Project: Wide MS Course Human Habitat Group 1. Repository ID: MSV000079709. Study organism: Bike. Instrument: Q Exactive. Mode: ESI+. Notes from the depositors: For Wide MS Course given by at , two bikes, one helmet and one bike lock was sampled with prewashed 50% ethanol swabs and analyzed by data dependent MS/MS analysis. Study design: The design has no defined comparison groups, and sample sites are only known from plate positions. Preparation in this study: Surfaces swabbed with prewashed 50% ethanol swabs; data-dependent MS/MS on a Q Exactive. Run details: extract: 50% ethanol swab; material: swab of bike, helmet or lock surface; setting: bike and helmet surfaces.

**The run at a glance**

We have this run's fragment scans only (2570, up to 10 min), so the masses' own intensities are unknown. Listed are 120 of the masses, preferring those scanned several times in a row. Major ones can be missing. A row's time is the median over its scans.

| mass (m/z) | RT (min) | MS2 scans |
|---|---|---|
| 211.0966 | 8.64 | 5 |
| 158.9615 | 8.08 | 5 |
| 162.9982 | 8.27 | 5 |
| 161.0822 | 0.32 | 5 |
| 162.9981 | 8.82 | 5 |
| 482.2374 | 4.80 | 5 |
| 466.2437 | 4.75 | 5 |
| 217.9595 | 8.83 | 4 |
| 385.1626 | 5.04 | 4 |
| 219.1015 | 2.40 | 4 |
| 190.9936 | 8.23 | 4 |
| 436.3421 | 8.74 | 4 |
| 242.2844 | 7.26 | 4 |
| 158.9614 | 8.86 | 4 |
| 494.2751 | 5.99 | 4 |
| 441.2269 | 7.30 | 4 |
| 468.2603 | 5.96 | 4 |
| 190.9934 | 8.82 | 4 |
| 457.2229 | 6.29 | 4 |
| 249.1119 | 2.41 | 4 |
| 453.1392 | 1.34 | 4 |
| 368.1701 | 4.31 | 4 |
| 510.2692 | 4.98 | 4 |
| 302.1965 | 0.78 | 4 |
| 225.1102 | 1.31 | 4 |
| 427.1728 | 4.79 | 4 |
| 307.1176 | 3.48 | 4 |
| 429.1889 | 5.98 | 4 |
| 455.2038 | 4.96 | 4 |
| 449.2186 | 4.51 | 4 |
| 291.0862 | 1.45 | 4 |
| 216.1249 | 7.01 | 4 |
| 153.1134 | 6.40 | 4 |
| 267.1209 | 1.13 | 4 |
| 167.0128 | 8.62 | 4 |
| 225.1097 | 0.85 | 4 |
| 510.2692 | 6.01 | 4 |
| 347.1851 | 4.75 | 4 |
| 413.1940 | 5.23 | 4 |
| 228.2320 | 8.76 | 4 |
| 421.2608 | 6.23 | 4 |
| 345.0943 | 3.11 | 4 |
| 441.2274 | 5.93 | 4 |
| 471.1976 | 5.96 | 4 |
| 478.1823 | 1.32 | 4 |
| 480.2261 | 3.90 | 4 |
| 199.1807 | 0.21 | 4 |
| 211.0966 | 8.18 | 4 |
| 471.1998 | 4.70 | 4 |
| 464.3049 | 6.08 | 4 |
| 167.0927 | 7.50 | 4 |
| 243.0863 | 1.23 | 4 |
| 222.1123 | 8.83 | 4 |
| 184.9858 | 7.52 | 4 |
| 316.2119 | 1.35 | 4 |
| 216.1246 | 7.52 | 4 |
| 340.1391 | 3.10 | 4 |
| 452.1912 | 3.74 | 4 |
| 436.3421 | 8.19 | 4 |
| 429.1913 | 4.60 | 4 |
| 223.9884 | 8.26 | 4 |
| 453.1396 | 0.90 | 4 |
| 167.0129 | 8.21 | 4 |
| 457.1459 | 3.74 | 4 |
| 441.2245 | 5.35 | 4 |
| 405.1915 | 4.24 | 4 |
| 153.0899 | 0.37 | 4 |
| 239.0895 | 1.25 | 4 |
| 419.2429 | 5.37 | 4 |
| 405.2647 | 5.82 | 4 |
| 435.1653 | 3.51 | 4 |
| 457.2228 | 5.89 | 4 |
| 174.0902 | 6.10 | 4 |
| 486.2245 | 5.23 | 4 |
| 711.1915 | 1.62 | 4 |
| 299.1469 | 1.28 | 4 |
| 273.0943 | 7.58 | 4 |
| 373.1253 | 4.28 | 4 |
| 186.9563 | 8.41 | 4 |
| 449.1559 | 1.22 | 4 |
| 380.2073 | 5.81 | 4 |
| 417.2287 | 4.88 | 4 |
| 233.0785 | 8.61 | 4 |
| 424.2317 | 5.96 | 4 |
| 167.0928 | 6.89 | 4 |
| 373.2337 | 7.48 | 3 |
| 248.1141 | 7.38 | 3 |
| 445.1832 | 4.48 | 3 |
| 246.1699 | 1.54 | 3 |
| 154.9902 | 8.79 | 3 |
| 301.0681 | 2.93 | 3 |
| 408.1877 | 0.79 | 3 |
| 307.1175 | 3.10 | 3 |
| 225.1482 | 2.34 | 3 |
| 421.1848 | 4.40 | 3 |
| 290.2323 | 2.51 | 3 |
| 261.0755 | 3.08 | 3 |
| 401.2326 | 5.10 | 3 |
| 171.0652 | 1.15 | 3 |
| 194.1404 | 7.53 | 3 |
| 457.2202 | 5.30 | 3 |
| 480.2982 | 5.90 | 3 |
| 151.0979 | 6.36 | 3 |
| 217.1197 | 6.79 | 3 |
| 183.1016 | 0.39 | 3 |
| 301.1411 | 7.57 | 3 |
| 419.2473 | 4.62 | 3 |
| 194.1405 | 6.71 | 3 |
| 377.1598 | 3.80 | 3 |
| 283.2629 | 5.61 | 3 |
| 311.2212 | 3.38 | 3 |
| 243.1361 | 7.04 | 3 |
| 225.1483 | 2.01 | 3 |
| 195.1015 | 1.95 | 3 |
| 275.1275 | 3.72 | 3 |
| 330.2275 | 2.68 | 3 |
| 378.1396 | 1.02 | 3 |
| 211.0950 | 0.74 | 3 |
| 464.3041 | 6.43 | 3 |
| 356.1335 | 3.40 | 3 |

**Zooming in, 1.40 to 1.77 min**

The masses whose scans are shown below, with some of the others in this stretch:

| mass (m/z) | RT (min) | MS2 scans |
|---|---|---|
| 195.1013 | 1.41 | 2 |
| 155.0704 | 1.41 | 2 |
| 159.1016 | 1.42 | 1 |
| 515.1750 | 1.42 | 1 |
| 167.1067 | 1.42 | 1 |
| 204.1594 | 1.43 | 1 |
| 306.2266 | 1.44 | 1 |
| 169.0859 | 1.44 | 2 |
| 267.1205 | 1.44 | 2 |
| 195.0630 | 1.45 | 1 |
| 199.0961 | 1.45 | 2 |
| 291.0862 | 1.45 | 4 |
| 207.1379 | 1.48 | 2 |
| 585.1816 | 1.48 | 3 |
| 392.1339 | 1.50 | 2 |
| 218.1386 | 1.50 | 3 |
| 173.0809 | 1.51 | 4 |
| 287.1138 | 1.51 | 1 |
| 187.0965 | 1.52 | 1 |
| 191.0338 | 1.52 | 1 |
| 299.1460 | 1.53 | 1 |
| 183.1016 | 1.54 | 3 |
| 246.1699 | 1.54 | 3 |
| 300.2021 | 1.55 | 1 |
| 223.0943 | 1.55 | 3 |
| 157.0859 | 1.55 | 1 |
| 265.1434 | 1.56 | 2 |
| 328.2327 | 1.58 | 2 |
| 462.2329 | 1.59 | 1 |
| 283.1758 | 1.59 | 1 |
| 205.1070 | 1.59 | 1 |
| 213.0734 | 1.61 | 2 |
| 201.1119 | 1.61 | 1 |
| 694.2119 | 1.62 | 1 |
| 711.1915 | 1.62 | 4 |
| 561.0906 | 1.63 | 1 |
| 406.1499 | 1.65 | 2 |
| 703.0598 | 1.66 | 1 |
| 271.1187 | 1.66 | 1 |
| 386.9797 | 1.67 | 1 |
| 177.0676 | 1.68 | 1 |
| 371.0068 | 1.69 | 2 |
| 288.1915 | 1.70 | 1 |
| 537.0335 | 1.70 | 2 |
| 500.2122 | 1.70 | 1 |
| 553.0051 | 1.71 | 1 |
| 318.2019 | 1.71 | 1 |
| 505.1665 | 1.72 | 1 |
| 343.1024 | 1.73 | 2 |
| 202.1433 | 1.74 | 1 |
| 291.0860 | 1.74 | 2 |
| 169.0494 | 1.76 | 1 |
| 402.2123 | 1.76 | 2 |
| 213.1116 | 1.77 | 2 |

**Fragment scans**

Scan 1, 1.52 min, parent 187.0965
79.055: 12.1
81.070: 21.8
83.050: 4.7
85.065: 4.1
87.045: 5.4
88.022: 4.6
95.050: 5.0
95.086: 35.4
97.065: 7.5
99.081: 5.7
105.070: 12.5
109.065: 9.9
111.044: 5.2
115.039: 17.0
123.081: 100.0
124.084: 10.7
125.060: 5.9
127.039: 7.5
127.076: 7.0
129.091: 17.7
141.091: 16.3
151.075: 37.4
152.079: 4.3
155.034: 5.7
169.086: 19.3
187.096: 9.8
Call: Likely formula C9H14O4 ([M+H]+, ion C9H15O4+).
Peaks:
  187.096 C9H15O4+ (precursor)
  169.086 C9H13O3+ loss of H2O
  151.075 C9H11O2+ loss of 2 H2O
  141.091 C8H13O2+ loss of CH2O2
  129.091 C7H13O2+ loss of C2H2O2
  127.076 C7H11O2+ loss of C2H4O2
  127.039 C6H7O3+ loss of C3H8O
  125.060 C7H9O2+ loss of C2H6O2
  115.039 C5H7O3+ loss of C4H8O
  111.044 C6H7O2+ loss of C3H8O2
  109.065 C7H9O+ loss of C2H6O3
  105.070 C8H9+
  99.081 C6H11O+ loss of C3H4O3
  97.065 C6H9O+ loss of C3H6O3
  95.086 C7H11+ loss of C2H4O4
  95.050 C6H7O+ loss of C3H8O3
  87.045 C4H7O2+
  85.065 C5H9O+
  83.050 C5H7O+
  81.070 C6H9+
  79.055 C6H7+

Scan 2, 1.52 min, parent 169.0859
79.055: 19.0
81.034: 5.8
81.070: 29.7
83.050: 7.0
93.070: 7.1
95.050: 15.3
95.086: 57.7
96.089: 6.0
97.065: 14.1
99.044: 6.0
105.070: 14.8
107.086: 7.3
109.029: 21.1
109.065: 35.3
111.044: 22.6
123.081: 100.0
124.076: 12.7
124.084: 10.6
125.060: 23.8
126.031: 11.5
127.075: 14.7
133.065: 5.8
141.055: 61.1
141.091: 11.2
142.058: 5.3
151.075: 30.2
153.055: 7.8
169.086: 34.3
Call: Appears at about the same time as scan 1, and the two masses fit one molecule, C9H14O4, as [M+H]+ there and [M+H-H2O]+ here. The ion is then C9H13O3+.
Peaks:
  169.086 C9H13O3+ (precursor)
  153.055 C8H9O3+ loss of CH4
  151.075 C9H11O2+ loss of H2O
  141.091 C8H13O2+ loss of CO
  141.055 C7H9O3+ loss of C2H4
  133.065 C9H9O+ loss of 2 H2O
  127.075 C7H11O2+ loss of C2H2O
  126.031 C6H6O3+•
  125.060 C7H9O2+ loss of C2H4O
  111.044 C6H7O2+ loss of C3H6O
  109.065 C7H9O+ loss of C2H4O2
  109.029 C6H5O2+ loss of C3H8O
  107.086 C8H11+ loss of CH2O3
  105.070 C8H9+ loss of CH2O2 + H2O
  99.044 C5H7O2+ loss of C4H6O
  97.065 C6H9O+ loss of C3H4O2
  95.086 C7H11+ loss of C2H2O3
  95.050 C6H7O+ loss of C3H6O2
  93.070 C7H9+ loss of C2H4O3
  83.050 C5H7O+ loss of C4H6O2
  81.070 C6H9+ loss of C3H4O3
  81.034 C5H5O+ loss of C4H8O2
  79.055 C6H7+ loss of C3H6O3

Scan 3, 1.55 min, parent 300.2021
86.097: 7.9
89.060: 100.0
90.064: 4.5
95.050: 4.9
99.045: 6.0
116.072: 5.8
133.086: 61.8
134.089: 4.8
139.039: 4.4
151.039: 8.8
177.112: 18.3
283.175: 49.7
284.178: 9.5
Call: C12H26O7, seen as [M+NH4]+; assigned to Hexaethylene glycol, OCCOCCOCCOCCOCCOCCO. Likely class: Organooxygen compounds.
Peaks:
  283.175 C12H27O7+ loss of NH3
  139.039 C7H7O3+
  133.086 C6H13O3+ (*CCOCCOCCO)
  99.045 C5H7O2+
  95.050 C6H7O+
  89.060 C4H9O2+ (*CCOCCO)
Ranked candidates for C12H26O7 [M+NH4]+:
  Hexaethylene glycol, OCCOCCOCCOCCOCCOCCO: 90%
  something else: 10%

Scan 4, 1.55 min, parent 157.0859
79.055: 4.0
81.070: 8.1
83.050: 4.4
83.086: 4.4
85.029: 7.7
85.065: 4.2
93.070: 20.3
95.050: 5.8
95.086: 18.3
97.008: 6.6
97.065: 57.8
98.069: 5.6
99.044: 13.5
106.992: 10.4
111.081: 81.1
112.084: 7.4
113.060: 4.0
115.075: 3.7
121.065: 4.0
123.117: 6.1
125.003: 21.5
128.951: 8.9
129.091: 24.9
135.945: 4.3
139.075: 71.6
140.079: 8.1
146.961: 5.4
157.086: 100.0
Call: Likely formula C8H12O3 ([M+H]+, ion C8H13O3+).
Peaks:
  157.086 C8H13O3+ (precursor)
  139.075 C8H11O2+ loss of H2O
  129.091 C7H13O2+ loss of CO
  121.065 C8H9O+ loss of 2 H2O
  115.075 C6H11O2+ loss of C2H2O
  113.060 C6H9O2+ loss of C2H4O
  111.081 C7H11O+ loss of CH2O2
  99.044 C5H7O2+ loss of C3H6O
  97.065 C6H9O+ loss of C2H4O2
  95.086 C7H11+ loss of CH2O3
  95.050 C6H7O+ loss of C2H6O2
  93.070 C7H9+ loss of CH2O2 + H2O
  85.065 C5H9O+ loss of C3H4O2
  85.029 C4H5O2+ loss of C4H8O
  83.086 C6H11+ loss of C2H2O3
  83.050 C5H7O+ loss of C3H6O2
  81.070 C6H9+ loss of C2H4O3
  79.055 C6H7+ loss of C2H6O3
Ranked candidates for C8H12O3 [M+H]+:
  5-(3-oxobutyl)oxolan-2-one, CC(=O)CCC1CCC(=O)O1: 15%
  6-(2-oxopropyl)oxan-2-one, CC(=O)CC1CCCC(=O)O1: 6%
  something else: 79%

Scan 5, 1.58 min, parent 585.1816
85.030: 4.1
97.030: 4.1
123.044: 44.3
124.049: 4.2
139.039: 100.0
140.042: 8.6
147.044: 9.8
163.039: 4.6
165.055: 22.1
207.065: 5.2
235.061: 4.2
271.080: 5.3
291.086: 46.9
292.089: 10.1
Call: Ion formula C26H33O15+; adduct and structure open. Likely class: Flavonoids.
Peaks:
  291.086 C15H15O6+
  271.080 C12H15O7+
  235.061 C12H11O5+
  207.065 C11H11O4+
  165.055 C9H9O3+
  163.039 C9H7O3+
  147.044 C9H7O2+
  139.039 C7H7O3+
  123.044 C7H7O2+

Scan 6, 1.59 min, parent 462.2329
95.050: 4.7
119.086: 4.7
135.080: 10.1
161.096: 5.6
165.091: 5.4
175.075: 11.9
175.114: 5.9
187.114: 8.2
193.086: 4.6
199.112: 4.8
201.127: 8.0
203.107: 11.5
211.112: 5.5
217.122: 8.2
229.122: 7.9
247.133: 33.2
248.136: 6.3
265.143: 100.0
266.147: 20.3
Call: Likely formula C21H32O10 ([M+NH4]+, ion C21H36NO10+). Likely class: Prenol lipids.
Peaks:
  265.143 C15H21O4+
  247.133 C15H19O3+
  229.122 C15H17O2+
  217.122 C14H17O2+
  211.112 C15H15O+
  203.107 C13H15O2+
  201.127 C14H17O+
  199.112 C14H15O+
  193.086 C11H13O3+
  175.075 C11H11O2+
  165.091 C10H13O2+
  161.096 C11H13O+
  135.080 C9H11O+
  119.086 C9H11+
  95.050 C6H7O+
Ranked candidates for C21H32O10 [M+NH4]+:
  dihydrophaseic acid 4-O-glucoside, CC(C=CC1(O)C2(C)COC1(C)CC(OC1OC(CO)C(O)C(O)C1O)C2)=CC(=O)O: 28%
  CC1C2(OC3OC(CO)C(O)C(O)C3O)CC34CC(=O)OC3(CC(O)C4C)C1(C)CO2: 5%
  something else: 67%

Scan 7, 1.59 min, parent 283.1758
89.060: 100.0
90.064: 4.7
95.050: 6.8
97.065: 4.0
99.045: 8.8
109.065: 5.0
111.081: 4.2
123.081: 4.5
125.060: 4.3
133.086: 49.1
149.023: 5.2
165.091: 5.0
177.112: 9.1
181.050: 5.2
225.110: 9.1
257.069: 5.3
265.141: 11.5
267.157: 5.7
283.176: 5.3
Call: Elutes with scan 3, and together they fit one molecule, C12H26O7, as [M+NH4]+ there and [M+H]+ here. [M+H]+ of C12H26O7, probably Hexaethylene glycol, OCCOCCOCCOCCOCCOCCO. Likely class: Organooxygen compounds.
Peaks:
  283.176 C12H27O7+ (precursor)
  177.112 C8H17O4+ (*CCOCCOCCOCCO)
  165.091 C10H13O2+
  133.086 C6H13O3+ (*CCOCCOCCO)
  125.060 C7H9O2+
  111.081 C7H11O+
  109.065 C7H9O+
  99.045 C5H7O2+
  97.065 C6H9O+
  95.050 C6H7O+
  89.060 C4H9O2+ (*CCOCCO)
Ranked candidates for C12H26O7 [M+H]+:
  Hexaethylene glycol, OCCOCCOCCOCCOCCOCCO: 83%
  something else: 17%

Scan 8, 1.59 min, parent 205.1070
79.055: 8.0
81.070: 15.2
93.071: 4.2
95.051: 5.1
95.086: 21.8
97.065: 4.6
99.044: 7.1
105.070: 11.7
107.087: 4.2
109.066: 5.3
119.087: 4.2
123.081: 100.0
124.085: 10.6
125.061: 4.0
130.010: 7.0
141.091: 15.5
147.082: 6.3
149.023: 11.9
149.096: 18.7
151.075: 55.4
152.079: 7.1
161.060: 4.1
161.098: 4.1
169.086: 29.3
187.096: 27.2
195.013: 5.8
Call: Likely formula C9H16O5 ([M+H]+, ion C9H17O5+).
Peaks:
  187.096 C9H15O4+ loss of H2O
  169.086 C9H13O3+ loss of 2 H2O
  151.075 C9H11O2+ loss of 3 H2O
  141.091 C8H13O2+ loss of CH2O2 + H2O
  105.070 C8H9+
  99.044 C5H7O2+
  97.065 C6H9O+
  95.086 C7H11+
  81.070 C6H9+
  79.055 C6H7+

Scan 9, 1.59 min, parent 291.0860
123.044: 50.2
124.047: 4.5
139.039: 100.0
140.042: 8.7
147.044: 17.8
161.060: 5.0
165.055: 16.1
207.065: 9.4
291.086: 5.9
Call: epicatechin, C15H14O6, [M+H]+, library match (level 2). SMILES Oc1cc(O)c2c(c1)OC(c1ccc(O)c(O)c1)C(O)C2 The spectrum does not separate it from 3`,4,4`,5,7-Pentahydroxyflavan (Oc1cc(O)c2c(c1)OC(c1ccc(O)c(O)c1)CC2O).
Peaks:
  291.086 C15H15O6+ (precursor)
  207.065 C11H11O4+ loss of C4H4O2
  165.055 C9H9O3+
  161.060 C10H9O2+
  147.044 C9H7O2+
  139.039 C7H7O3+
  123.044 C7H7O2+

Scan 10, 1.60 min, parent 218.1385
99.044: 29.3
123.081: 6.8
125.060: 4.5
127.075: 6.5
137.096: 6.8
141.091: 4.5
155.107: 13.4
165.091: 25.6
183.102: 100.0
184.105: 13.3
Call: Likely formula C10H16O4 ([M+NH4]+, ion C10H20NO4+).
Peaks:
  183.102 C10H15O3+ loss of H2O + NH3
  165.091 C10H13O2+ loss of 2 H2O + NH3
  155.107 C9H15O2+ loss of CH5NO2
  141.091 C8H13O2+ loss of C2H7NO2
  137.096 C9H13O+
  127.075 C7H11O2+ loss of C3H9NO2
  125.060 C7H9O2+
  99.044 C5H7O2+
Ranked candidates for C10H16O4 [M+NH4]+:
  6,9-dioxo-decanoic acid, CC(=O)CCC(=O)CCCCC(=O)O: 18%
  something else: 82%

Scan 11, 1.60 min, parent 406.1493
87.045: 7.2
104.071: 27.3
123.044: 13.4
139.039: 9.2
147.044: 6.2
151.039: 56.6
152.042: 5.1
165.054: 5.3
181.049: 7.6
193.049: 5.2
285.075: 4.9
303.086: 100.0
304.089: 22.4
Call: Likely formula C20H23NO8 ([M+H]+, ion C20H24NO8+). Likely class: Flavonoids.
Peaks:
  303.086 C16H15O6+
  285.075 C16H13O5+
  193.049 C10H9O4+
  181.049 C9H9O4+
  165.054 C9H9O3+
  151.039 C8H7O3+
  147.044 C9H7O2+
  139.039 C7H7O3+
  123.044 C7H7O2+
  104.071 C4H10NO2+
  87.045 C4H7O2+
Ranked candidates for C20H23NO8 [M+H]+:
  O=C(O)CCCNCc1c(O)cc(O)c2c1OC(c1ccc(O)c(O)c1)C(O)C2 (in silico): 20%
  something else: 80%

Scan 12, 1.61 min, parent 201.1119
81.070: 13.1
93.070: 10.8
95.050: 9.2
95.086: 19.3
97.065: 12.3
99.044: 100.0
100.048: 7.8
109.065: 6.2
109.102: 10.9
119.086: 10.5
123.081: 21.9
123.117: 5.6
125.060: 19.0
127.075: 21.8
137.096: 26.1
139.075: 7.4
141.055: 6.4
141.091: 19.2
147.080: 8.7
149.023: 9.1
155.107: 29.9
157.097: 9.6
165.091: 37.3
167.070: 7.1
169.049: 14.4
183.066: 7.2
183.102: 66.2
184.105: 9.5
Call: Ion formula C10H17O4+; adduct and structure open.
Peaks:
  183.102 C10H15O3+ loss of H2O
  167.070 C9H11O3+
  165.091 C10H13O2+ loss of 2 H2O
  155.107 C9H15O2+ loss of CH2O2
  147.080 C10H11O+ loss of 3 H2O
  141.091 C8H13O2+ loss of C2H4O2
  141.055 C7H9O3+ loss of C3H8O
  139.075 C8H11O2+ loss of C2H6O2
  137.096 C9H13O+ loss of CH2O2 + H2O
  127.075 C7H11O2+ loss of C3H6O2
  125.060 C7H9O2+ loss of C3H8O2
  123.117 C9H15+ loss of CH2O4
  119.086 C9H11+
  109.102 C8H13+ loss of C2H4O4
  109.065 C7H9O+ loss of C3H8O3
  99.044 C5H7O2+
  97.065 C6H9O+
  95.086 C7H11+
  95.050 C6H7O+
  93.070 C7H9+
  81.070 C6H9+

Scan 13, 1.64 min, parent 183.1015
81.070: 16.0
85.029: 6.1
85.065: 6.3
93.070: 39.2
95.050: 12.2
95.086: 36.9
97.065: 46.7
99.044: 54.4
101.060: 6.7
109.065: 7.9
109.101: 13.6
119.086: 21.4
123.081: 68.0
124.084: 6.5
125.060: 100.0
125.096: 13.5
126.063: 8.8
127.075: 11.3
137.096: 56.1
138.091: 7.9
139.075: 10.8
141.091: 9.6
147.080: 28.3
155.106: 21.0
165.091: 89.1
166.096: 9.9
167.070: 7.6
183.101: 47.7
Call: Elutes with scan 10, and the two masses fit one molecule, C10H16O4, as [M+NH4]+ there and [M+H-H2O]+ here. So this ion is probably C10H15O3+.
Peaks:
  183.101 C10H15O3+ (precursor)
  167.070 C9H11O3+ loss of CH4
  165.091 C10H13O2+ loss of H2O
  155.106 C9H15O2+ loss of CO
  147.080 C10H11O+ loss of 2 H2O
  141.091 C8H13O2+ loss of C2H2O
  139.075 C8H11O2+ loss of C2H4O
  137.096 C9H13O+ loss of CH2O2
  127.075 C7H11O2+ loss of C3H4O
  125.060 C7H9O2+ loss of C3H6O
  119.086 C9H11+ loss of CH2O2 + H2O
  109.101 C8H13+ loss of C2H2O3
  109.065 C7H9O+ loss of C3H6O2
  101.060 C5H9O2+ loss of C5H6O
  99.044 C5H7O2+ loss of C5H8O
  97.065 C6H9O+ loss of C4H6O2
  95.086 C7H11+ loss of C3H4O3
  95.050 C6H7O+ loss of C4H8O2
  93.070 C7H9+ loss of C3H6O3
  85.065 C5H9O+ loss of C5H6O2
  85.029 C4H5O2+ loss of C6H10O
  81.070 C6H9+

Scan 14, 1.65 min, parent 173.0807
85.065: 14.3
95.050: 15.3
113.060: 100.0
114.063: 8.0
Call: Likely formula C8H12O4 ([M+H]+, ion C8H13O4+).
Peaks:
  113.060 C6H9O2+ loss of C2H4O2
  95.050 C6H7O+ loss of C2H6O3
  85.065 C5H9O+ loss of C3H4O3

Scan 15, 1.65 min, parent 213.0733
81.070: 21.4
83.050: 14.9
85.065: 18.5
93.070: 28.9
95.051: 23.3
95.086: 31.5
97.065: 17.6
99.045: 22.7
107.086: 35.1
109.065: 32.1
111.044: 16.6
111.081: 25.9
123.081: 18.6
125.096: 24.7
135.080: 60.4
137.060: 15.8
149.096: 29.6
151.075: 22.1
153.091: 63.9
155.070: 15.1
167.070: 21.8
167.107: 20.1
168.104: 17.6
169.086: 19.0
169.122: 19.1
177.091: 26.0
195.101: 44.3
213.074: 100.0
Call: Best ion formula, uncertain: C8H14NaO5+. This spectrum alone may not be enough to confirm it.

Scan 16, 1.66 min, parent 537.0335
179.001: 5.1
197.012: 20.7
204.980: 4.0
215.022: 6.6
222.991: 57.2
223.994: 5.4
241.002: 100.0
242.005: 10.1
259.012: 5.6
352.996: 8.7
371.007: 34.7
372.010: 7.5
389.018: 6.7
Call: Formula candidates: C22H17O14S+, score 0.30. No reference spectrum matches.

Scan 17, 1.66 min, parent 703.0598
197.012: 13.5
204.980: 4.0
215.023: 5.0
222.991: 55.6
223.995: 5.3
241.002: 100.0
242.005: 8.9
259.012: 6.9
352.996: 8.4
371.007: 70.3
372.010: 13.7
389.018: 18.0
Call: Formula candidates: C30H23O18S+, score 0.09. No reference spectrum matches.

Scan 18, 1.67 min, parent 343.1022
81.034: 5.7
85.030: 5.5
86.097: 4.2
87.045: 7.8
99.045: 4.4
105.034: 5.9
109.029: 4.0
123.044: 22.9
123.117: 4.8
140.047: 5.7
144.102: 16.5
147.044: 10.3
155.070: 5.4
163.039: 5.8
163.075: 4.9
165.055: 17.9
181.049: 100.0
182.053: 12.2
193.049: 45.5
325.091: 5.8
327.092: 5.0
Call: Ion formula C15H19O9+; adduct and structure open.
Peaks:
  325.091 C15H17O8+ loss of H2O
  193.049 C10H9O4+
  181.049 C9H9O4+
  165.055 C9H9O3+
  163.075 C10H11O2+
  163.039 C9H7O3+
  155.070 C8H11O3+
  147.044 C9H7O2+
  123.117 C9H15+
  123.044 C7H7O2+
  109.029 C6H5O2+
  105.034 C7H5O+
  99.045 C5H7O2+
  81.034 C5H5O+

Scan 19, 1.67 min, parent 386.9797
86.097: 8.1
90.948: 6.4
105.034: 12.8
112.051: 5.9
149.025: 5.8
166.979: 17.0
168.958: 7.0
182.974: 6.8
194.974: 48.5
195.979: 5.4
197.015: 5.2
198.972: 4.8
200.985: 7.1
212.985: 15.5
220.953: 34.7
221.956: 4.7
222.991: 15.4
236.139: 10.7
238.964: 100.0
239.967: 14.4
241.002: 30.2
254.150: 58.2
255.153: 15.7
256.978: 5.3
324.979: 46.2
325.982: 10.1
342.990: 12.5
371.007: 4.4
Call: Losses from the precursor: CO2 to 342.990. Low-mass fragments fit 86.097 C5H12N+. No confident formula. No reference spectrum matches.

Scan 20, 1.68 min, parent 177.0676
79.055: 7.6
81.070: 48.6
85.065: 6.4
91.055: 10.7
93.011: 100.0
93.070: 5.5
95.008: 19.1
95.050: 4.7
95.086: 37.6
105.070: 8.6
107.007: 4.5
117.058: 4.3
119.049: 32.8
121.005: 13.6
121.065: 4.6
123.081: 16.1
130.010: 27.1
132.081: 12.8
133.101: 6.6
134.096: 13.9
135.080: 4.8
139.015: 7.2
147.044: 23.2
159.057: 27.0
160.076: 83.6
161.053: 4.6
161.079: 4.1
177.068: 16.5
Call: Best ion formula, uncertain: C8H14ClO2+.
Peaks:
  177.068 C8H14ClO2+ (precursor)
  159.057 C8H12ClO+ loss of H2O
  121.005 C4H6ClO2+ loss of C4H8
  105.070 C8H9+
  95.086 C7H11+ loss of CH3ClO2
  95.050 C6H7O+
  93.070 C7H9+
  93.011 C3H6ClO+ loss of C5H8O
  91.055 C7H7+
  85.065 C5H9O+ loss of C3H5ClO
  81.070 C6H9+ loss of C2H5ClO2
  79.055 C6H7+

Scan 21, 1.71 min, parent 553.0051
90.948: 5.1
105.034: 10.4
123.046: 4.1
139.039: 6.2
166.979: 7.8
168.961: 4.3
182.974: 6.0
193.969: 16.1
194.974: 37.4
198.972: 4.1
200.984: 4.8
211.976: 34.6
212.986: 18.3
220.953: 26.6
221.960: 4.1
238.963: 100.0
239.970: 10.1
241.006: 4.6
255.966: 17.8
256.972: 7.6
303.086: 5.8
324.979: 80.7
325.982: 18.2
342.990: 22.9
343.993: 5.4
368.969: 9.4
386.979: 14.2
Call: Likely inorganic or metal-containing ion.

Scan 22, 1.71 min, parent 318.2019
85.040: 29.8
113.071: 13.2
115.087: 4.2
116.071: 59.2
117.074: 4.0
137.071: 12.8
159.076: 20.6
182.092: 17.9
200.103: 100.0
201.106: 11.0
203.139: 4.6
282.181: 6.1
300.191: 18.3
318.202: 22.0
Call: Best ion formula, uncertain: C14H28N3O5+.
Peaks:
  318.202 C14H28N3O5+ (precursor)
  300.191 C14H26N3O4+ loss of H2O
  282.181 C14H24N3O3+ loss of 2 H2O
  203.139 C9H19N2O3+
  200.103 C8H14N3O3+
  159.076 C6H11N2O3+
  137.071 C7H9N2O+
  116.071 C5H10NO2+
  115.087 C5H11N2O+
  113.071 C5H9N2O+
  85.040 C3H5N2O+

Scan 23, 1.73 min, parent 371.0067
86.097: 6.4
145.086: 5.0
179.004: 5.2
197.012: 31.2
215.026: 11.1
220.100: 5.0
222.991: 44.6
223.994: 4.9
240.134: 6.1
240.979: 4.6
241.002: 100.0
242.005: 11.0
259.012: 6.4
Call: Likely metal adduct ion.

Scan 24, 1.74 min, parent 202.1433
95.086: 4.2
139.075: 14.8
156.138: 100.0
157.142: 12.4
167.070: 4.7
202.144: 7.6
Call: Likely formula C10H19NO3 ([M+H]+, ion C10H20NO3+). Likely class: Carboxylic acids and derivatives.
Peaks:
  202.144 C10H20NO3+ (precursor)
  156.138 C9H18NO+ loss of CH2O2
  139.075 C8H11O2+
  95.086 C7H11+

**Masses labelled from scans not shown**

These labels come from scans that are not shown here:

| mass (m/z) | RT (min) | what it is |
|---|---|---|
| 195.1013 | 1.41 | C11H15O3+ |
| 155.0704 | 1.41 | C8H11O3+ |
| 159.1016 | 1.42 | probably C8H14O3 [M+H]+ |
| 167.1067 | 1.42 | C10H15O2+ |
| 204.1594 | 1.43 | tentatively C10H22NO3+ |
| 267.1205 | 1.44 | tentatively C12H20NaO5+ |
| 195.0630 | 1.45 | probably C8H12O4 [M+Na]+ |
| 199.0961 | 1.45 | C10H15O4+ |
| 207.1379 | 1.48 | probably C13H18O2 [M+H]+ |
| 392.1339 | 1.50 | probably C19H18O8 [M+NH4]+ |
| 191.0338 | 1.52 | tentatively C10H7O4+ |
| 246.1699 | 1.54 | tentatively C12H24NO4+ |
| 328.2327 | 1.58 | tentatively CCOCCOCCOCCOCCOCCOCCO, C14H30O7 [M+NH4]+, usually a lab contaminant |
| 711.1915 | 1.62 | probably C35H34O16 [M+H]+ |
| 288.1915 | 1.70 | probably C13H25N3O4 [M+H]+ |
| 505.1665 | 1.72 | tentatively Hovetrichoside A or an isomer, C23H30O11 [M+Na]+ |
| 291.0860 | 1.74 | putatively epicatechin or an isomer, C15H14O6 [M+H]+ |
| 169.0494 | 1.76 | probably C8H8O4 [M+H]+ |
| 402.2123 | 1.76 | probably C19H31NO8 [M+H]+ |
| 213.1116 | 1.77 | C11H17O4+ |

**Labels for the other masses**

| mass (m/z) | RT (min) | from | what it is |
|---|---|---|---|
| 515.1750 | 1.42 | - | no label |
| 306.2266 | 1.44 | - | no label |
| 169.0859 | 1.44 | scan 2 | C9H13O3+ |
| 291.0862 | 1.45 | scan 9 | putatively epicatechin or an isomer, C15H14O6 [M+H]+ |
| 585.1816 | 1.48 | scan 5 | C26H33O15+ |
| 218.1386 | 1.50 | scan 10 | probably C10H16O4 [M+NH4]+ |
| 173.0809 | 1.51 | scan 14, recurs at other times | probably C8H12O4 [M+H]+ (perhaps background, or a peak's tail) |
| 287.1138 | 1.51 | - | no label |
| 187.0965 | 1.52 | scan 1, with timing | probably [M+H-H2O]+ of the molecule that gives 205.1070 (C9H16O5) |
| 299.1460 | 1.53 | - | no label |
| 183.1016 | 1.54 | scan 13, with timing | probably [M+H-H2O]+ of the molecule that gives 218.1386 (C10H16O4) |
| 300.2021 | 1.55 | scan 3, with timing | probably [M+NH4]+ of the molecule that gives 283.1758 (likely Hexaethylene glycol), usually a lab contaminant |
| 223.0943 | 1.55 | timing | probably [M+Na]+ of the molecule that gives 218.1386 (C10H16O4) |
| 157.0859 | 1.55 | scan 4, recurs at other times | probably C8H12O3 [M+H]+ (perhaps background, or a peak's tail) |
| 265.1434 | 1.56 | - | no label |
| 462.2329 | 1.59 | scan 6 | probably C21H32O10 [M+NH4]+ |
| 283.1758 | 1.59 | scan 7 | likely Hexaethylene glycol, C12H26O7 [M+H]+, usually a lab contaminant |
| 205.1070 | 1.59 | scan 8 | probably C9H16O5 [M+H]+ |
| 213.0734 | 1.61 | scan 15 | tentatively C8H14NaO5+ |
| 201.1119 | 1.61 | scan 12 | C10H17O4+ |
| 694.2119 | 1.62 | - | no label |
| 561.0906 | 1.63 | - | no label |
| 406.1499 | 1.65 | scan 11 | probably C20H23NO8 [M+H]+ |
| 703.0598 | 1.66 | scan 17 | no label |
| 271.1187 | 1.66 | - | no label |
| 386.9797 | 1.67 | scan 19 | no label |
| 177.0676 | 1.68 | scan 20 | tentatively C8H14ClO2+ |
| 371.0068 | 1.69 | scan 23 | probably a metal adduct ion |
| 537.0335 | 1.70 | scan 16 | no label |
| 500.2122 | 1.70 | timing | probably [M+NH4]+ of the molecule that gives 505.1665 (tentatively Hovetrichoside A or an isomer) |
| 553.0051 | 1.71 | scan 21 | probably an inorganic or metal-containing ion |
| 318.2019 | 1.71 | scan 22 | tentatively C14H28N3O5+ |
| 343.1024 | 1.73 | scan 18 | C15H19O9+ |
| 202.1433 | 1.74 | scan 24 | probably C10H19NO3 [M+H]+ |

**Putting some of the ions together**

- At 1.50 min, 3 masses probably come from one molecule, C10H16O4: 218.1386 [M+NH4]+, 223.0943 [M+Na]+ and 183.1016 [M+H-H2O]+.
- At 1.59 min, 2 masses probably come from one molecule, likely Hexaethylene glycol (C12H26O7), usually a lab contaminant: 283.1758 [M+H]+ and 300.2021 [M+NH4]+.
- At 1.59 min, 2 masses probably come from one molecule, C9H16O5: 205.1070 [M+H]+ and 187.0965 [M+H-H2O]+.
- At 1.72 min, 2 masses probably come from one molecule, tentatively Hovetrichoside A or an isomer (C23H30O11): 505.1665 [M+Na]+ and 500.2122 [M+NH4]+.